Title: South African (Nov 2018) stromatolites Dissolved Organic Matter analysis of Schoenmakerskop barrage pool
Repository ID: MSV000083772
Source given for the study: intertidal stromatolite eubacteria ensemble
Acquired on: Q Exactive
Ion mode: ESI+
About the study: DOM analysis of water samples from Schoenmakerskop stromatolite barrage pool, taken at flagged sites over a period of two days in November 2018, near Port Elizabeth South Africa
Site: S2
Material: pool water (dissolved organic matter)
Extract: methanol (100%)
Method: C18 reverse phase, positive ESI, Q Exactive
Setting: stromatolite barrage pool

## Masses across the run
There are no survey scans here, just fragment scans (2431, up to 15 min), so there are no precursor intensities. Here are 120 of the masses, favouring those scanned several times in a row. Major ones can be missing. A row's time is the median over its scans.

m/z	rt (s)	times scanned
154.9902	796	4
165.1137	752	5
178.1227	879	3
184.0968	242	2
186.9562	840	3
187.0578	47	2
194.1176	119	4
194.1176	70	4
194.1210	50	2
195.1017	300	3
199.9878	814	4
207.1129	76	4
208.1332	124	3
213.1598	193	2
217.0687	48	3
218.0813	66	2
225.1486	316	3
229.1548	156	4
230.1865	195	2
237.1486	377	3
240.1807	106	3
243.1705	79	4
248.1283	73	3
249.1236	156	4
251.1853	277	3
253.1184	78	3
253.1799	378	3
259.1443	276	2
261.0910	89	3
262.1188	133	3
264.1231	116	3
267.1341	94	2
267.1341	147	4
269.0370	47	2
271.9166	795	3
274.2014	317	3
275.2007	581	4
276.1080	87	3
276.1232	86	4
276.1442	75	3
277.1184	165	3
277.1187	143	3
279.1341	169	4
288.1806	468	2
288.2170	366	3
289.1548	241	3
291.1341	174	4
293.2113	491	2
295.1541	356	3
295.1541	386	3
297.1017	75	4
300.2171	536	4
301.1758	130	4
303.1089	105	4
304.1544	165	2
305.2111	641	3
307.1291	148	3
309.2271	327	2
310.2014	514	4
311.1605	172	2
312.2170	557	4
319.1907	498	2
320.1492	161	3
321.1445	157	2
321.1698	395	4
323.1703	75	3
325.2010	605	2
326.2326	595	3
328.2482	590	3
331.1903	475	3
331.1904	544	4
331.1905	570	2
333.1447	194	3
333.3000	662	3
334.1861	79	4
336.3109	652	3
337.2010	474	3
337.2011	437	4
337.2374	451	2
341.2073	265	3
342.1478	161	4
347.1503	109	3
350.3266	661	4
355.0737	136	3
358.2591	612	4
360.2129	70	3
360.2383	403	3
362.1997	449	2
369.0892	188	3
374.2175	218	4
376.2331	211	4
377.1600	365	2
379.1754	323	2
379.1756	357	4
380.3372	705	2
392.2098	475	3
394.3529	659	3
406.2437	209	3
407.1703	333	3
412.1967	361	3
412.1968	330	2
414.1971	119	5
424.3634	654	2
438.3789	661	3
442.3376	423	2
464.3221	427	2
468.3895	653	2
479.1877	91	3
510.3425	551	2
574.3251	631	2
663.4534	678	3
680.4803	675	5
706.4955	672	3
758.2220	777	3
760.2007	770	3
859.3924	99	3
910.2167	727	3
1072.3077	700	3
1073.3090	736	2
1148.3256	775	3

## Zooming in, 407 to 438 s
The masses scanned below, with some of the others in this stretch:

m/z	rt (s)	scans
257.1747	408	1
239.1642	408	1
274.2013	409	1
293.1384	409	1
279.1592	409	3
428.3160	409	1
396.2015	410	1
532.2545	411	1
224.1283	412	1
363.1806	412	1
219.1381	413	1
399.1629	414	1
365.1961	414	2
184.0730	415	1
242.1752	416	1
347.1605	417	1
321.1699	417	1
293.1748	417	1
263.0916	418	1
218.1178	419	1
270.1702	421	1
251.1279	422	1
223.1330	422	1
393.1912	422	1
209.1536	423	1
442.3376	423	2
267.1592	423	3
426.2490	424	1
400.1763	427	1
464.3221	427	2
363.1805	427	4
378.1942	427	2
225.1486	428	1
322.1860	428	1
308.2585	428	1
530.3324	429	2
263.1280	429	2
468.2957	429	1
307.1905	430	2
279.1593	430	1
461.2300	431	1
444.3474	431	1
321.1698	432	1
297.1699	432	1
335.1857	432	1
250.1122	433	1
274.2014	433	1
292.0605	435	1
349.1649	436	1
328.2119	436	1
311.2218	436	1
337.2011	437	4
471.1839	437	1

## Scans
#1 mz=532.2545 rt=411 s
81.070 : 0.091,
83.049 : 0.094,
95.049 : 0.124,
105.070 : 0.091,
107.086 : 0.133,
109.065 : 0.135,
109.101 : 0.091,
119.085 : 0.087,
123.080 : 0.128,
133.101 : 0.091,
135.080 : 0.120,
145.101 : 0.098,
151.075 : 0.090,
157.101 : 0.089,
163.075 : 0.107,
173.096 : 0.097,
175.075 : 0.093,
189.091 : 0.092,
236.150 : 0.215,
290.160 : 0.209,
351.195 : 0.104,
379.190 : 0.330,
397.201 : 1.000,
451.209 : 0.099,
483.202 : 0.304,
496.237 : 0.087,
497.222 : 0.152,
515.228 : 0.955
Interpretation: The ion is C28H38NO9+.
Peaks:
515.228 = C28H35O9+ (loss of NH3)
483.202 = C27H31O8+
397.201 = C24H29O5+
379.190 = C24H27O4+
351.195 = C23H27O3+
290.160 = C13H24NO6+
189.091 = C12H13O2+
175.075 = C11H11O2+
173.096 = C12H13O+
163.075 = C10H11O2+
157.101 = C12H13+
151.075 = C9H11O2+
145.101 = C11H13+
135.080 = C9H11O+
133.101 = C10H13+
123.080 = C8H11O+
119.085 = C9H11+
109.101 = C8H13+
109.065 = C7H9O+
107.086 = C8H11+
105.070 = C8H9+
95.049 = C6H7O+
83.049 = C5H7O+
81.070 = C6H9+

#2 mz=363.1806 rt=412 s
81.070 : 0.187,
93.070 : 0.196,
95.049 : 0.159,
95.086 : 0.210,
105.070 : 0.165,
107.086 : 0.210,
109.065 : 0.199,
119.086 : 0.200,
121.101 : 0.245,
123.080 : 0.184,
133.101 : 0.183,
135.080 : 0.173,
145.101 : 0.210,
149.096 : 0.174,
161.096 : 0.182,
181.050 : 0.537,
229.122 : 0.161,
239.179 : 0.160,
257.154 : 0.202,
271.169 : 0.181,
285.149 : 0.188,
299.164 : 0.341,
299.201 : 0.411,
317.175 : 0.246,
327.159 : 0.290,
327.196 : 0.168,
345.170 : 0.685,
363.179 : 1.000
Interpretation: C20H27O6+; most likely C20H26O6 as [M+H]+. No structure assigned.
Peaks:
363.179 = precursor
345.170 = C20H25O5+ (loss of H2O)
327.159 = C20H23O4+ (loss of 2 H2O)
317.175 = C19H25O4+ (loss of CH2O2)
299.164 = C19H23O3+ (loss of CH2O2 + H2O)
285.149 = C18H21O3+ (loss of C2H6O3)
271.169 = C18H23O2+ (loss of C2H4O4)
257.154 = C17H21O2+
239.179 = C18H23+
229.122 = C15H17O2+
181.050 = C9H9O4+
161.096 = C11H13O+
149.096 = C10H13O+
145.101 = C11H13+
135.080 = C9H11O+
133.101 = C10H13+
123.080 = C8H11O+
119.086 = C9H11+
109.065 = C7H9O+
107.086 = C8H11+
105.070 = C8H9+
95.086 = C7H11+
95.049 = C6H7O+
93.070 = C7H9+
81.070 = C6H9+

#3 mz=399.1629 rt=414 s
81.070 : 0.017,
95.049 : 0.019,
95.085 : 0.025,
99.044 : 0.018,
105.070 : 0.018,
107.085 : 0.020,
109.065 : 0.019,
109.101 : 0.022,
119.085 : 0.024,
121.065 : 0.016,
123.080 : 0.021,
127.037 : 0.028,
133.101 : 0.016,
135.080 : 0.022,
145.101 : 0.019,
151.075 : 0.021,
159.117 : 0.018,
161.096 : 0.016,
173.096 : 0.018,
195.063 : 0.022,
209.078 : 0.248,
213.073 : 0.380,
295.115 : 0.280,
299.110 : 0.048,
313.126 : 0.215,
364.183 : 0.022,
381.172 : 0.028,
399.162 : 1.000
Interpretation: C17H28NaO9+; most likely C17H28O9 as [M+Na]+. No structure assigned. Likely class: Carboxylic acids and derivatives.
Structure candidates for C17H28O9 [M+Na]+, most likely first:
COC(=O)CC(C)OC(=O)CC(C)OC(=O)CC(C)OC(=O)CC(C)O (in silico) (0.10)
not listed (0.90)
Peaks:
399.162 = precursor
313.126 = C13H22NaO7+ (loss of C4H6O2)
299.110 = C12H20NaO7+
295.115 = C13H20NaO6+
213.073 = C8H14NaO5+
209.078 = C9H14NaO4+
195.063 = C8H12NaO4+
173.096 = C12H13O+
161.096 = C11H13O+
159.117 = C12H15+
151.075 = C9H11O2+
145.101 = C11H13+
135.080 = C9H11O+
133.101 = C10H13+
127.037 = C4H8NaO3+
123.080 = C8H11O+
121.065 = C8H9O+
119.085 = C9H11+
109.101 = C8H13+
109.065 = C7H9O+
107.085 = C8H11+
105.070 = C8H9+
99.044 = C5H7O2+
95.085 = C7H11+
95.049 = C6H7O+
81.070 = C6H9+

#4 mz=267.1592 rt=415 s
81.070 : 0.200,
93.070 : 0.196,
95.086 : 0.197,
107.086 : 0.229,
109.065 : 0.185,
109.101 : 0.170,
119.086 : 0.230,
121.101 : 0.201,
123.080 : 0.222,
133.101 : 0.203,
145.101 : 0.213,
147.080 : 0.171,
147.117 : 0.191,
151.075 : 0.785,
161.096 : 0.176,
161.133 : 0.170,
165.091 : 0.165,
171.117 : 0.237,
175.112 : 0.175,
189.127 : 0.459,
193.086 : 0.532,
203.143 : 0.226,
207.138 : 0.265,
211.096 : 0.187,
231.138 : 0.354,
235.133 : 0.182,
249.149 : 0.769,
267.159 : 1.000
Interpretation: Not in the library, but it fragments like parthenolide (C=C1C(=O)OC2C1CCC(C)=CCCC1(C)OC21) offset by +18.0106 = +H2O. (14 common, 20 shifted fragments) Ion formula C15H23O4+. The link is tentative.
Peaks:
267.159 = precursor
249.149 = C15H21O3+ (loss of H2O)
231.138 = C15H19O2+ (loss of 2 H2O)
207.138 = C13H19O2+ (loss of C2H4O2)
203.143 = C14H19O+ (loss of CH2O2 + H2O)
193.086 = C11H13O3+ (loss of C4H10O)
189.127 = C13H17O+ (loss of C2H6O3)
175.112 = C12H15O+ (loss of C3H8O3)
171.117 = C13H15+
165.091 = C10H13O2+
161.133 = C12H17+
161.096 = C11H13O+
151.075 = C9H11O2+
147.117 = C11H15+
147.080 = C10H11O+
145.101 = C11H13+
133.101 = C10H13+
123.080 = C8H11O+
119.086 = C9H11+
109.065 = C7H9O+
107.086 = C8H11+
95.086 = C7H11+
93.070 = C7H9+
81.070 = C6H9+

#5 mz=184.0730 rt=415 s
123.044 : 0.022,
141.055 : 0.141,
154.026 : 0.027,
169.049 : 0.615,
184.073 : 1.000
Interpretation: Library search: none. Ranked ion formulas (unconfirmed): C5H15NO4P+ 0.10. Fragments with one fitting formula: 169.049 C8H9O4+, 141.055 C7H9O3+.

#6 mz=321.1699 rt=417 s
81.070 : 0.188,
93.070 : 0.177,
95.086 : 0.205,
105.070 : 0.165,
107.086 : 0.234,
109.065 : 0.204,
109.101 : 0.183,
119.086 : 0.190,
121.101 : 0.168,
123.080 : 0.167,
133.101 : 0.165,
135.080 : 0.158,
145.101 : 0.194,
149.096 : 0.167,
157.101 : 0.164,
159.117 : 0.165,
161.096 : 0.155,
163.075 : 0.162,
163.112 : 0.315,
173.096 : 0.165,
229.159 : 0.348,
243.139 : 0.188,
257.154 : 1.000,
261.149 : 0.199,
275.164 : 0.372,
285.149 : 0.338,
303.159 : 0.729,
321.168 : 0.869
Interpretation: The ion is C18H25O5+.
Peaks:
321.168 = precursor
303.159 = C18H23O4+ (loss of H2O)
285.149 = C18H21O3+ (loss of 2 H2O)
275.164 = C17H23O3+ (loss of CH2O2)
261.149 = C16H21O3+ (loss of C2H4O2)
257.154 = C17H21O2+ (loss of CH2O2 + H2O)
243.139 = C16H19O2+ (loss of C2H6O3)
229.159 = C16H21O+ (loss of C2H4O4)
173.096 = C12H13O+
163.112 = C11H15O+
163.075 = C10H11O2+
161.096 = C11H13O+
159.117 = C12H15+
157.101 = C12H13+
149.096 = C10H13O+
145.101 = C11H13+
135.080 = C9H11O+
133.101 = C10H13+
123.080 = C8H11O+
119.086 = C9H11+
109.101 = C8H13+
109.065 = C7H9O+
107.086 = C8H11+
105.070 = C8H9+
95.086 = C7H11+
93.070 = C7H9+
81.070 = C6H9+

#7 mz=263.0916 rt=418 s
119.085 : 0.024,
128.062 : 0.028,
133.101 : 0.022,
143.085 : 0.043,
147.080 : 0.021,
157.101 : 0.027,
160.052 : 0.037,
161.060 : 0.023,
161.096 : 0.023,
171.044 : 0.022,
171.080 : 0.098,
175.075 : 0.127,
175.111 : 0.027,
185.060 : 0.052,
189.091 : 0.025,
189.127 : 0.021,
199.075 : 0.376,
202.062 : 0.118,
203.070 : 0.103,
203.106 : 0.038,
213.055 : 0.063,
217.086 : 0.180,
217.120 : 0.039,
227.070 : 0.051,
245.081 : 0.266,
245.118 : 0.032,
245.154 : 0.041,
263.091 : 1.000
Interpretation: The ion is C14H15O5+.
Peaks:
263.091 = precursor
245.081 = C14H13O4+ (loss of H2O)
227.070 = C14H11O3+ (loss of 2 H2O)
217.086 = C13H13O3+ (loss of CH2O2)
213.055 = C13H9O3+
203.070 = C12H11O3+ (loss of C2H4O2)
202.062 = C12H10O3+•
199.075 = C13H11O2+ (loss of CH2O2 + H2O)
189.091 = C12H13O2+ (loss of C2H2O3)
185.060 = C12H9O2+ (loss of C2H6O3)
175.111 = C12H15O+ (loss of C2O4)
175.075 = C11H11O2+ (loss of C3H4O3)
171.080 = C12H11O+ (loss of C2H4O4)
171.044 = C11H7O2+ (loss of C3H8O3)
161.096 = C11H13O+
161.060 = C10H9O2+
157.101 = C12H13+
147.080 = C10H11O+
143.085 = C11H11+
133.101 = C10H13+
119.085 = C9H11+

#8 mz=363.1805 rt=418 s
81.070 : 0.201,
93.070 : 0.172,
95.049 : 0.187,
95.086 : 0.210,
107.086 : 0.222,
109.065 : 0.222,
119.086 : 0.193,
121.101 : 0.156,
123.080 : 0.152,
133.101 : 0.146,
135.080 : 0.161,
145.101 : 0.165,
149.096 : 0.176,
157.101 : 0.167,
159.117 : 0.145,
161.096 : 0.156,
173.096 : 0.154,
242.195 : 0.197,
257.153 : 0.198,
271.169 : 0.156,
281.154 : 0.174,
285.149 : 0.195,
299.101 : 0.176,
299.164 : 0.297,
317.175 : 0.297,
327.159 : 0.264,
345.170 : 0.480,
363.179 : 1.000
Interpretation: The ion is C20H27O6+.
Peaks:
363.179 = precursor
345.170 = C20H25O5+ (loss of H2O)
327.159 = C20H23O4+ (loss of 2 H2O)
317.175 = C19H25O4+ (loss of CH2O2)
299.164 = C19H23O3+ (loss of CH2O2 + H2O)
285.149 = C18H21O3+ (loss of C2H6O3)
281.154 = C19H21O2+
271.169 = C18H23O2+ (loss of C2H4O4)
257.153 = C17H21O2+
173.096 = C12H13O+
161.096 = C11H13O+
159.117 = C12H15+
157.101 = C12H13+
149.096 = C10H13O+
145.101 = C11H13+
135.080 = C9H11O+
133.101 = C10H13+
123.080 = C8H11O+
119.086 = C9H11+
109.065 = C7H9O+
107.086 = C8H11+
95.086 = C7H11+
95.049 = C6H7O+
93.070 = C7H9+
81.070 = C6H9+

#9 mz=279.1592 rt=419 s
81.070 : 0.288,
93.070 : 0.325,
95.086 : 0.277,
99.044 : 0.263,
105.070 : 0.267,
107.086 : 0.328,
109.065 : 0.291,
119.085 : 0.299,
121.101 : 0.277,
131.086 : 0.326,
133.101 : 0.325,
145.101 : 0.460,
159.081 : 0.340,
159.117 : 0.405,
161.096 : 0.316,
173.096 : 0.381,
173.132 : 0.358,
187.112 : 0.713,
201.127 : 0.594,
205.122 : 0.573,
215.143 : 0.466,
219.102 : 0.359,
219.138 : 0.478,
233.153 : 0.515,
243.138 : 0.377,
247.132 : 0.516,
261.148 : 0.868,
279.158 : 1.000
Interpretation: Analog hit: parthenolide | C=C1C(=O)OC2C1CCC(C)=CCCC1(C)OC21 | [M+H]+ | delta +30.0106 | +CH2O. (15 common, 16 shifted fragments) Formula C16H22O4, [M+H]+. The link is tentative.
Peaks:
279.158 = precursor
261.148 = C16H21O3+ (loss of H2O)
243.138 = C16H19O2+ (loss of 2 H2O)
233.153 = C15H21O2+ (loss of CH2O2)
219.138 = C14H19O2+ (loss of C2H4O2)
219.102 = C13H15O3+ (loss of C3H8O)
215.143 = C15H19O+ (loss of CH2O2 + H2O)
205.122 = C13H17O2+ (loss of C3H6O2)
201.127 = C14H17O+ (loss of C2H6O3)
187.112 = C13H15O+ (loss of C3H8O3)
173.096 = C12H13O+
161.096 = C11H13O+
159.117 = C12H15+
159.081 = C11H11O+
145.101 = C11H13+
133.101 = C10H13+
131.086 = C10H11+
119.085 = C9H11+
109.065 = C7H9O+
107.086 = C8H11+
105.070 = C8H9+
95.086 = C7H11+
93.070 = C7H9+
81.070 = C6H9+

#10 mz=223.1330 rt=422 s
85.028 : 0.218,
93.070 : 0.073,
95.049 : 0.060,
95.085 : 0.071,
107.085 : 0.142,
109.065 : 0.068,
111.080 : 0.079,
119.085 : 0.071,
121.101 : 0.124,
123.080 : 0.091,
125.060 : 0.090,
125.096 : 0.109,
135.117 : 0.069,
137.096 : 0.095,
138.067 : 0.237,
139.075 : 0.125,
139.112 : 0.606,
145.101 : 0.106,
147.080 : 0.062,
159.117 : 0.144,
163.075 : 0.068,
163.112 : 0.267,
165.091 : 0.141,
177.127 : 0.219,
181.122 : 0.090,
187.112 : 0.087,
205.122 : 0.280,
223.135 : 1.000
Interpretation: The ion is C13H19O3+.
Peaks:
223.135 = precursor
205.122 = C13H17O2+ (loss of H2O)
187.112 = C13H15O+ (loss of 2 H2O)
181.122 = C11H17O2+ (loss of C2H2O)
177.127 = C12H17O+ (loss of CH2O2)
165.091 = C10H13O2+ (loss of C3H6O)
163.112 = C11H15O+ (loss of C2H4O2)
163.075 = C10H11O2+ (loss of C3H8O)
159.117 = C12H15+ (loss of CH2O2 + H2O)
147.080 = C10H11O+ (loss of C3H8O2)
145.101 = C11H13+ (loss of C2H6O3)
139.112 = C9H15O+ (loss of C4H4O2)
139.075 = C8H11O2+ (loss of C5H8O)
138.067 = C8H10O2+•
137.096 = C9H13O+ (loss of C4H6O2)
135.117 = C10H15+ (loss of C3H4O3)
125.096 = C8H13O+ (loss of C5H6O2)
125.060 = C7H9O2+ (loss of C6H10O)
123.080 = C8H11O+
119.085 = C9H11+
111.080 = C7H11O+
109.065 = C7H9O+
107.085 = C8H11+
95.085 = C7H11+
95.049 = C6H7O+
93.070 = C7H9+
85.028 = C4H5O2+

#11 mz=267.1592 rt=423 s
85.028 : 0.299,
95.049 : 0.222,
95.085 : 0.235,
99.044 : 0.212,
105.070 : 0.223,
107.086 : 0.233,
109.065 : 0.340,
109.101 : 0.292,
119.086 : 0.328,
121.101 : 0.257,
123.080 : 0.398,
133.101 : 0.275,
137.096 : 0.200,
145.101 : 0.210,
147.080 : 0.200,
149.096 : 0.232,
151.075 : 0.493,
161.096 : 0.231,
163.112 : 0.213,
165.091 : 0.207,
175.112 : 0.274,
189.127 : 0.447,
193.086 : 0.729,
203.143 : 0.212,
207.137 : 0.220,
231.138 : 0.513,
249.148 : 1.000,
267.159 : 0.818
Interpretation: The ion is C15H23O4+.
Peaks:
267.159 = precursor
249.148 = C15H21O3+ (loss of H2O)
231.138 = C15H19O2+ (loss of 2 H2O)
207.137 = C13H19O2+ (loss of C2H4O2)
203.143 = C14H19O+ (loss of CH2O2 + H2O)
193.086 = C11H13O3+ (loss of C4H10O)
189.127 = C13H17O+ (loss of C2H6O3)
175.112 = C12H15O+ (loss of C3H8O3)
165.091 = C10H13O2+
163.112 = C11H15O+
161.096 = C11H13O+
151.075 = C9H11O2+
149.096 = C10H13O+
147.080 = C10H11O+
145.101 = C11H13+
137.096 = C9H13O+
133.101 = C10H13+
123.080 = C8H11O+
119.086 = C9H11+
109.101 = C8H13+
109.065 = C7H9O+
107.086 = C8H11+
105.070 = C8H9+
99.044 = C5H7O2+
95.085 = C7H11+
95.049 = C6H7O+
85.028 = C4H5O2+

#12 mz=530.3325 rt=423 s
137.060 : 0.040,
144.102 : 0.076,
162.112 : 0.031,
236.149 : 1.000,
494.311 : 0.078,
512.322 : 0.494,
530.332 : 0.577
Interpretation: Tentative composition C27H48NO9+.
Peaks:
530.332 = precursor
512.322 = C27H46NO8+ (loss of H2O)
494.311 = C27H44NO7+ (loss of 2 H2O)
236.149 = C10H22NO5+
144.102 = C7H14NO2+
137.060 = C8H9O2+

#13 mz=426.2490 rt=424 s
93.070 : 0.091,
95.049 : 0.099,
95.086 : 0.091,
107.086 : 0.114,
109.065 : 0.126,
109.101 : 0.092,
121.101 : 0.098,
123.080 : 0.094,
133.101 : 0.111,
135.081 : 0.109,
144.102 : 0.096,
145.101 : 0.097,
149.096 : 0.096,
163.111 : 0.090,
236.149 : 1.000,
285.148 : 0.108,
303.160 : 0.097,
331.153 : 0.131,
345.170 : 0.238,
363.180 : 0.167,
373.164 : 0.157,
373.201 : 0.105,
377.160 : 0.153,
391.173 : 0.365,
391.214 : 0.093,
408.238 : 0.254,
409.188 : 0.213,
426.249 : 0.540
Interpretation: Tentative composition C22H36NO7+.
Peaks:
426.249 = precursor
408.238 = C22H34NO6+ (loss of H2O)
373.201 = C22H29O5+ (loss of 2 H2O + NH3)
363.180 = C20H27O6+
345.170 = C20H25O5+
331.153 = C19H23O5+
236.149 = C10H22NO5+
163.111 = C11H15O+
149.096 = C10H13O+
145.101 = C11H13+
144.102 = C7H14NO2+
135.081 = C9H11O+
133.101 = C10H13+
123.080 = C8H11O+
109.101 = C8H13+
109.065 = C7H9O+
107.086 = C8H11+
95.086 = C7H11+
95.049 = C6H7O+
93.070 = C7H9+

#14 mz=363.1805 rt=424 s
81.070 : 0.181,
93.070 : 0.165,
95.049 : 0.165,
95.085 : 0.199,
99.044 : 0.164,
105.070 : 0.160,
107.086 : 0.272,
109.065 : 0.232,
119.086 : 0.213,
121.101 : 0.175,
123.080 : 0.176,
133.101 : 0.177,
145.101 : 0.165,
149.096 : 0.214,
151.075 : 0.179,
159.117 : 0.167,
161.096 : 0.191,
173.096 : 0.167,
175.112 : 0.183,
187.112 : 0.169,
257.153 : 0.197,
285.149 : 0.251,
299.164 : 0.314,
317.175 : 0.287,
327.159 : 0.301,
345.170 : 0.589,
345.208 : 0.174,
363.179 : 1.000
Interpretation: The ion is C20H27O6+.
Peaks:
363.179 = precursor
345.170 = C20H25O5+ (loss of H2O)
327.159 = C20H23O4+ (loss of 2 H2O)
317.175 = C19H25O4+ (loss of CH2O2)
299.164 = C19H23O3+ (loss of CH2O2 + H2O)
285.149 = C18H21O3+ (loss of C2H6O3)
257.153 = C17H21O2+
187.112 = C13H15O+
175.112 = C12H15O+
173.096 = C12H13O+
161.096 = C11H13O+
159.117 = C12H15+
151.075 = C9H11O2+
149.096 = C10H13O+
145.101 = C11H13+
133.101 = C10H13+
123.080 = C8H11O+
119.086 = C9H11+
109.065 = C7H9O+
107.086 = C8H11+
105.070 = C8H9+
99.044 = C5H7O2+
95.085 = C7H11+
95.049 = C6H7O+
93.070 = C7H9+
81.070 = C6H9+

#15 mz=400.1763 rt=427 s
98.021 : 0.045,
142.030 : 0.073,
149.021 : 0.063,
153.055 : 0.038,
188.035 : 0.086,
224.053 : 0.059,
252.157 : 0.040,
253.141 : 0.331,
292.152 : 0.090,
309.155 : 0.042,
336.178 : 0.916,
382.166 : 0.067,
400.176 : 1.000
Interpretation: C17H31NNaO6S+; most likely C17H31NO6S as [M+Na]+. No structure assigned. Likely class: Carboxylic acids and derivatives.
Peaks:
400.176 = precursor
382.166 = C17H29NNaO5S+ (loss of H2O)
336.178 = C16H27NNaO5+ (loss of CH4OS)
292.152 = C14H23NNaO4+
253.141 = C12H22NaO4+
252.157 = C12H23NNaO3+
224.053 = C8H11NNaO5+
153.055 = C8H9O3+
149.021 = C6H6NaO3+
98.021 = C2H5NNaO2+

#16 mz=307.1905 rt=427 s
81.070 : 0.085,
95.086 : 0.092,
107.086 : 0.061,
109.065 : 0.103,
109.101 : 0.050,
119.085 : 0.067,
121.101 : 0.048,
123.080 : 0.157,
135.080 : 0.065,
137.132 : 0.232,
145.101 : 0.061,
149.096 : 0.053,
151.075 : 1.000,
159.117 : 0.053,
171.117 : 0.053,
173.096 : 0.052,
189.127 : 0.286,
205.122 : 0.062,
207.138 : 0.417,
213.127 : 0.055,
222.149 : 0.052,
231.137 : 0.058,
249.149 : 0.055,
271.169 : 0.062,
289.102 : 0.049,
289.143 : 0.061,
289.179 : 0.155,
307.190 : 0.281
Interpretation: The ion is C18H27O4+.
Peaks:
307.190 = precursor
289.179 = C18H25O3+ (loss of H2O)
271.169 = C18H23O2+ (loss of 2 H2O)
249.149 = C15H21O3+ (loss of C3H6O)
231.137 = C15H19O2+ (loss of C3H8O2)
213.127 = C15H17O+
207.138 = C13H19O2+
205.122 = C13H17O2+
189.127 = C13H17O+
173.096 = C12H13O+
171.117 = C13H15+
159.117 = C12H15+
151.075 = C9H11O2+
149.096 = C10H13O+
145.101 = C11H13+
137.132 = C10H17+
135.080 = C9H11O+
123.080 = C8H11O+
119.085 = C9H11+
109.101 = C8H13+
109.065 = C7H9O+
107.086 = C8H11+
95.086 = C7H11+
81.070 = C6H9+

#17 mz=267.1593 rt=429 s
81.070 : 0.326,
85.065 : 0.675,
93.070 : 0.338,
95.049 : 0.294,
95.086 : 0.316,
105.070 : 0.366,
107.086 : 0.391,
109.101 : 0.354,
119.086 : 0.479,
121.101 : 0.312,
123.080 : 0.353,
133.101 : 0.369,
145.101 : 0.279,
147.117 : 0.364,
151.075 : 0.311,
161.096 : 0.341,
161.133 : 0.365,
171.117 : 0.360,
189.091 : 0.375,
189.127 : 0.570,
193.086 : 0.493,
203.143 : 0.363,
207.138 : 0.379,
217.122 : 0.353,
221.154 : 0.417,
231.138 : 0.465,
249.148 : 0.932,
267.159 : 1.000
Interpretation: The ion is C15H23O4+.
Peaks:
267.159 = precursor
249.148 = C15H21O3+ (loss of H2O)
231.138 = C15H19O2+ (loss of 2 H2O)
221.154 = C14H21O2+ (loss of CH2O2)
217.122 = C14H17O2+
207.138 = C13H19O2+ (loss of C2H4O2)
203.143 = C14H19O+ (loss of CH2O2 + H2O)
193.086 = C11H13O3+ (loss of C4H10O)
189.127 = C13H17O+ (loss of C2H6O3)
189.091 = C12H13O2+
171.117 = C13H15+
161.133 = C12H17+
161.096 = C11H13O+
151.075 = C9H11O2+
147.117 = C11H15+
145.101 = C11H13+
133.101 = C10H13+
123.080 = C8H11O+
119.086 = C9H11+
109.101 = C8H13+
107.086 = C8H11+
105.070 = C8H9+
95.086 = C7H11+
95.049 = C6H7O+
93.070 = C7H9+
85.065 = C5H9O+
81.070 = C6H9+

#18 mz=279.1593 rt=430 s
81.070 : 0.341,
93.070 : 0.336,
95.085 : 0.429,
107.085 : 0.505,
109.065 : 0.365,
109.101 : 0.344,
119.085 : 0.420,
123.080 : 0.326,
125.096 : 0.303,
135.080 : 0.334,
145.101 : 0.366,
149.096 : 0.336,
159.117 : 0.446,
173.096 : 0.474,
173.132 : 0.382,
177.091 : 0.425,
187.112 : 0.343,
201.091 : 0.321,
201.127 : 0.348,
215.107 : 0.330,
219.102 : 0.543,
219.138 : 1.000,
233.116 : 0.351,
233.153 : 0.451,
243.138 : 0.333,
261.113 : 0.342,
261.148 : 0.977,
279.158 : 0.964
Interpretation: The ion is C16H23O4+.
Peaks:
279.158 = precursor
261.148 = C16H21O3+ (loss of H2O)
243.138 = C16H19O2+ (loss of 2 H2O)
233.153 = C15H21O2+ (loss of CH2O2)
233.116 = C14H17O3+ (loss of C2H6O)
219.138 = C14H19O2+ (loss of C2H4O2)
219.102 = C13H15O3+ (loss of C3H8O)
215.107 = C14H15O2+
201.127 = C14H17O+ (loss of C2H6O3)
201.091 = C13H13O2+
187.112 = C13H15O+ (loss of C3H8O3)
177.091 = C11H13O2+
173.132 = C13H17+
173.096 = C12H13O+
159.117 = C12H15+
149.096 = C10H13O+
145.101 = C11H13+
135.080 = C9H11O+
125.096 = C8H13O+
123.080 = C8H11O+
119.085 = C9H11+
109.101 = C8H13+
109.065 = C7H9O+
107.085 = C8H11+
95.085 = C7H11+
93.070 = C7H9+
81.070 = C6H9+

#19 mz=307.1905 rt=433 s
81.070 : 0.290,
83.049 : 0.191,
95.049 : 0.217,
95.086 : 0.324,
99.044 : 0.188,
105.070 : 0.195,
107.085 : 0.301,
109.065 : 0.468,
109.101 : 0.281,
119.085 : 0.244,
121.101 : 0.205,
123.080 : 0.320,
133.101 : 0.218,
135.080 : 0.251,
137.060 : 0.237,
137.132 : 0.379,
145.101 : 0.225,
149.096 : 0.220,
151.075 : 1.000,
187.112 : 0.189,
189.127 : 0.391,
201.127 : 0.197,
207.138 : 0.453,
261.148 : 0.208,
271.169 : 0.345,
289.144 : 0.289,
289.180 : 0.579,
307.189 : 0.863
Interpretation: The ion is C18H27O4+.
Peaks:
307.189 = precursor
289.180 = C18H25O3+ (loss of H2O)
271.169 = C18H23O2+ (loss of 2 H2O)
261.148 = C16H21O3+ (loss of C2H6O)
207.138 = C13H19O2+
201.127 = C14H17O+
189.127 = C13H17O+
187.112 = C13H15O+
151.075 = C9H11O2+
149.096 = C10H13O+
145.101 = C11H13+
137.132 = C10H17+
137.060 = C8H9O2+
135.080 = C9H11O+
133.101 = C10H13+
123.080 = C8H11O+
119.085 = C9H11+
109.101 = C8H13+
109.065 = C7H9O+
107.085 = C8H11+
105.070 = C8H9+
99.044 = C5H7O2+
95.086 = C7H11+
95.049 = C6H7O+
83.049 = C5H7O+
81.070 = C6H9+

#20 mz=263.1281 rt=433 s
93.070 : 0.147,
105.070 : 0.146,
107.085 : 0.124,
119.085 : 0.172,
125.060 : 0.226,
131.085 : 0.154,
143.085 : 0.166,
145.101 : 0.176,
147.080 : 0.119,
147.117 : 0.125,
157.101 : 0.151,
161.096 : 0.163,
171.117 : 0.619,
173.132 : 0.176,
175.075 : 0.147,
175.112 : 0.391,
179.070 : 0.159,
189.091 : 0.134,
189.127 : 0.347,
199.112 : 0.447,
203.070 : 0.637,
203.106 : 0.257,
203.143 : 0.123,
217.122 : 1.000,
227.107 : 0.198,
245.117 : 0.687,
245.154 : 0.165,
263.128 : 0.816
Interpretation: The ion is C15H19O4+. Likely class: Prenol lipids.
Peaks:
263.128 = precursor
245.117 = C15H17O3+ (loss of H2O)
227.107 = C15H15O2+ (loss of 2 H2O)
217.122 = C14H17O2+ (loss of CH2O2)
203.106 = C13H15O2+ (loss of C2H4O2)
203.070 = C12H11O3+ (loss of C3H8O)
199.112 = C14H15O+ (loss of CH2O2 + H2O)
189.127 = C13H17O+ (loss of C2H2O3)
189.091 = C12H13O2+ (loss of C3H6O2)
179.070 = C10H11O3+ (loss of C5H8O)
175.112 = C12H15O+ (loss of C3H4O3)
175.075 = C11H11O2+ (loss of C4H8O2)
173.132 = C13H17+ (loss of C2H2O4)
171.117 = C13H15+ (loss of C2H4O4)
161.096 = C11H13O+
157.101 = C12H13+
147.117 = C11H15+
147.080 = C10H11O+
145.101 = C11H13+
143.085 = C11H11+
131.085 = C10H11+
125.060 = C7H9O2+
119.085 = C9H11+
107.085 = C8H11+
105.070 = C8H9+
93.070 = C7H9+

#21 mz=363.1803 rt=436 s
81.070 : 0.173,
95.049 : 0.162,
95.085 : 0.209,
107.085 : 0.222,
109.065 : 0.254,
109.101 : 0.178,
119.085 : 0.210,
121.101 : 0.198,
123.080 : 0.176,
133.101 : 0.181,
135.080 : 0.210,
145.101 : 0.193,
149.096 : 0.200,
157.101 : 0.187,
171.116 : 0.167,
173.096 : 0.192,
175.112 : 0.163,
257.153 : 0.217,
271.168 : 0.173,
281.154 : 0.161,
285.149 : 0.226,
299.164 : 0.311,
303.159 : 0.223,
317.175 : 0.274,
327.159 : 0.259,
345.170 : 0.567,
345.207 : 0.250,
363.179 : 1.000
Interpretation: C20H27O6+; most likely C20H26O6 as [M+H]+. No structure assigned.
Peaks:
363.179 = precursor
345.170 = C20H25O5+ (loss of H2O)
327.159 = C20H23O4+ (loss of 2 H2O)
317.175 = C19H25O4+ (loss of CH2O2)
303.159 = C18H23O4+ (loss of C2H4O2)
299.164 = C19H23O3+ (loss of CH2O2 + H2O)
285.149 = C18H21O3+ (loss of C2H6O3)
281.154 = C19H21O2+
271.168 = C18H23O2+ (loss of C2H4O4)
257.153 = C17H21O2+
175.112 = C12H15O+
173.096 = C12H13O+
171.116 = C13H15+
157.101 = C12H13+
149.096 = C10H13O+
145.101 = C11H13+
135.080 = C9H11O+
133.101 = C10H13+
123.080 = C8H11O+
119.085 = C9H11+
109.101 = C8H13+
109.065 = C7H9O+
107.085 = C8H11+
95.085 = C7H11+
95.049 = C6H7O+
81.070 = C6H9+

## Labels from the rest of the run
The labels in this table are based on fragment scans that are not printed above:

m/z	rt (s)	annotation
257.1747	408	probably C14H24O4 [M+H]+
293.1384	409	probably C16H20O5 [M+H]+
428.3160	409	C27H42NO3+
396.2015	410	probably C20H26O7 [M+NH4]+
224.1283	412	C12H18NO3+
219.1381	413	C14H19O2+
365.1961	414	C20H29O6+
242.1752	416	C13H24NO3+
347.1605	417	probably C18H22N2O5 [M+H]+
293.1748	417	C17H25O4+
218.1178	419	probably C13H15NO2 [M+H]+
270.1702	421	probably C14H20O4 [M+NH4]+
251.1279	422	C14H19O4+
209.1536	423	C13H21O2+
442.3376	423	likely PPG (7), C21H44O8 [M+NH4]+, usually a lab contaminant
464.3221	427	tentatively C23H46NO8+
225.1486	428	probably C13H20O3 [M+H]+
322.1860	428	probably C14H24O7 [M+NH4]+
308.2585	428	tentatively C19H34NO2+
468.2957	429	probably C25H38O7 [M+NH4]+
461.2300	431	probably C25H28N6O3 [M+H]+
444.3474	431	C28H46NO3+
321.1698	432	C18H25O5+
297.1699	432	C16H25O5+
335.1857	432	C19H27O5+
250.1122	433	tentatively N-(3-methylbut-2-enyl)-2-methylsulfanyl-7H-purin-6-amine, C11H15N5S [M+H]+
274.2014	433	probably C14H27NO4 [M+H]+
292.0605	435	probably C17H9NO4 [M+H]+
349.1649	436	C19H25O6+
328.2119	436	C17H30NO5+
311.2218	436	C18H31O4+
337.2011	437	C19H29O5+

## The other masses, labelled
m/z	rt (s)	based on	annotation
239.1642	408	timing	probably [M+H-H2O]+ of the molecule that gives 257.1747 (C14H24O4)
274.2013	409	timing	probably [M+NH4]+ of the molecule that gives 257.1747 (C14H24O4)
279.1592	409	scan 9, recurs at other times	probably C16H22O4 [M+H]+ (perhaps background, or a peak's tail)
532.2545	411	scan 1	C28H38NO9+
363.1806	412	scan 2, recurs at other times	probably C20H26O6 [M+H]+ (perhaps background, or a peak's tail)
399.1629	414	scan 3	probably C17H28O9 [M+Na]+
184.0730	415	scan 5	no label
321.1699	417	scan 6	C18H25O5+
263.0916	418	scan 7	C14H15O5+
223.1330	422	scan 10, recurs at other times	C13H19O3+ (perhaps background, or a peak's tail)
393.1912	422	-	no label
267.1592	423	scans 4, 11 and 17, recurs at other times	C15H23O4+ (perhaps background, or a peak's tail)
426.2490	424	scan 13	tentatively C22H36NO7+
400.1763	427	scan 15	probably C17H31NO6S [M+Na]+
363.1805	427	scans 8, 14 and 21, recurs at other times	probably C20H26O6 [M+H]+ (perhaps background, or a peak's tail)
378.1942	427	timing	probably [M+H]+ of the molecule that gives 400.1763 (C17H31NO6S)
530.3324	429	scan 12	tentatively C27H48NO9+
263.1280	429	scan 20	C15H19O4+
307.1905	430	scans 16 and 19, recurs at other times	C18H27O4+ (perhaps background, or a peak's tail)
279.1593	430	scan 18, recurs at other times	C16H23O4+ (perhaps background, or a peak's tail)
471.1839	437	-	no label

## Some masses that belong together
- At 408 s, 3 masses probably come from one molecule, C14H24O4: 257.1747 [M+H]+, 274.2013 [M+NH4]+ and 239.1642 [M+H-H2O]+.
- At 427 s, 2 masses probably come from one molecule, C17H31NO6S: 400.1763 [M+Na]+ and 378.1942 [M+H]+.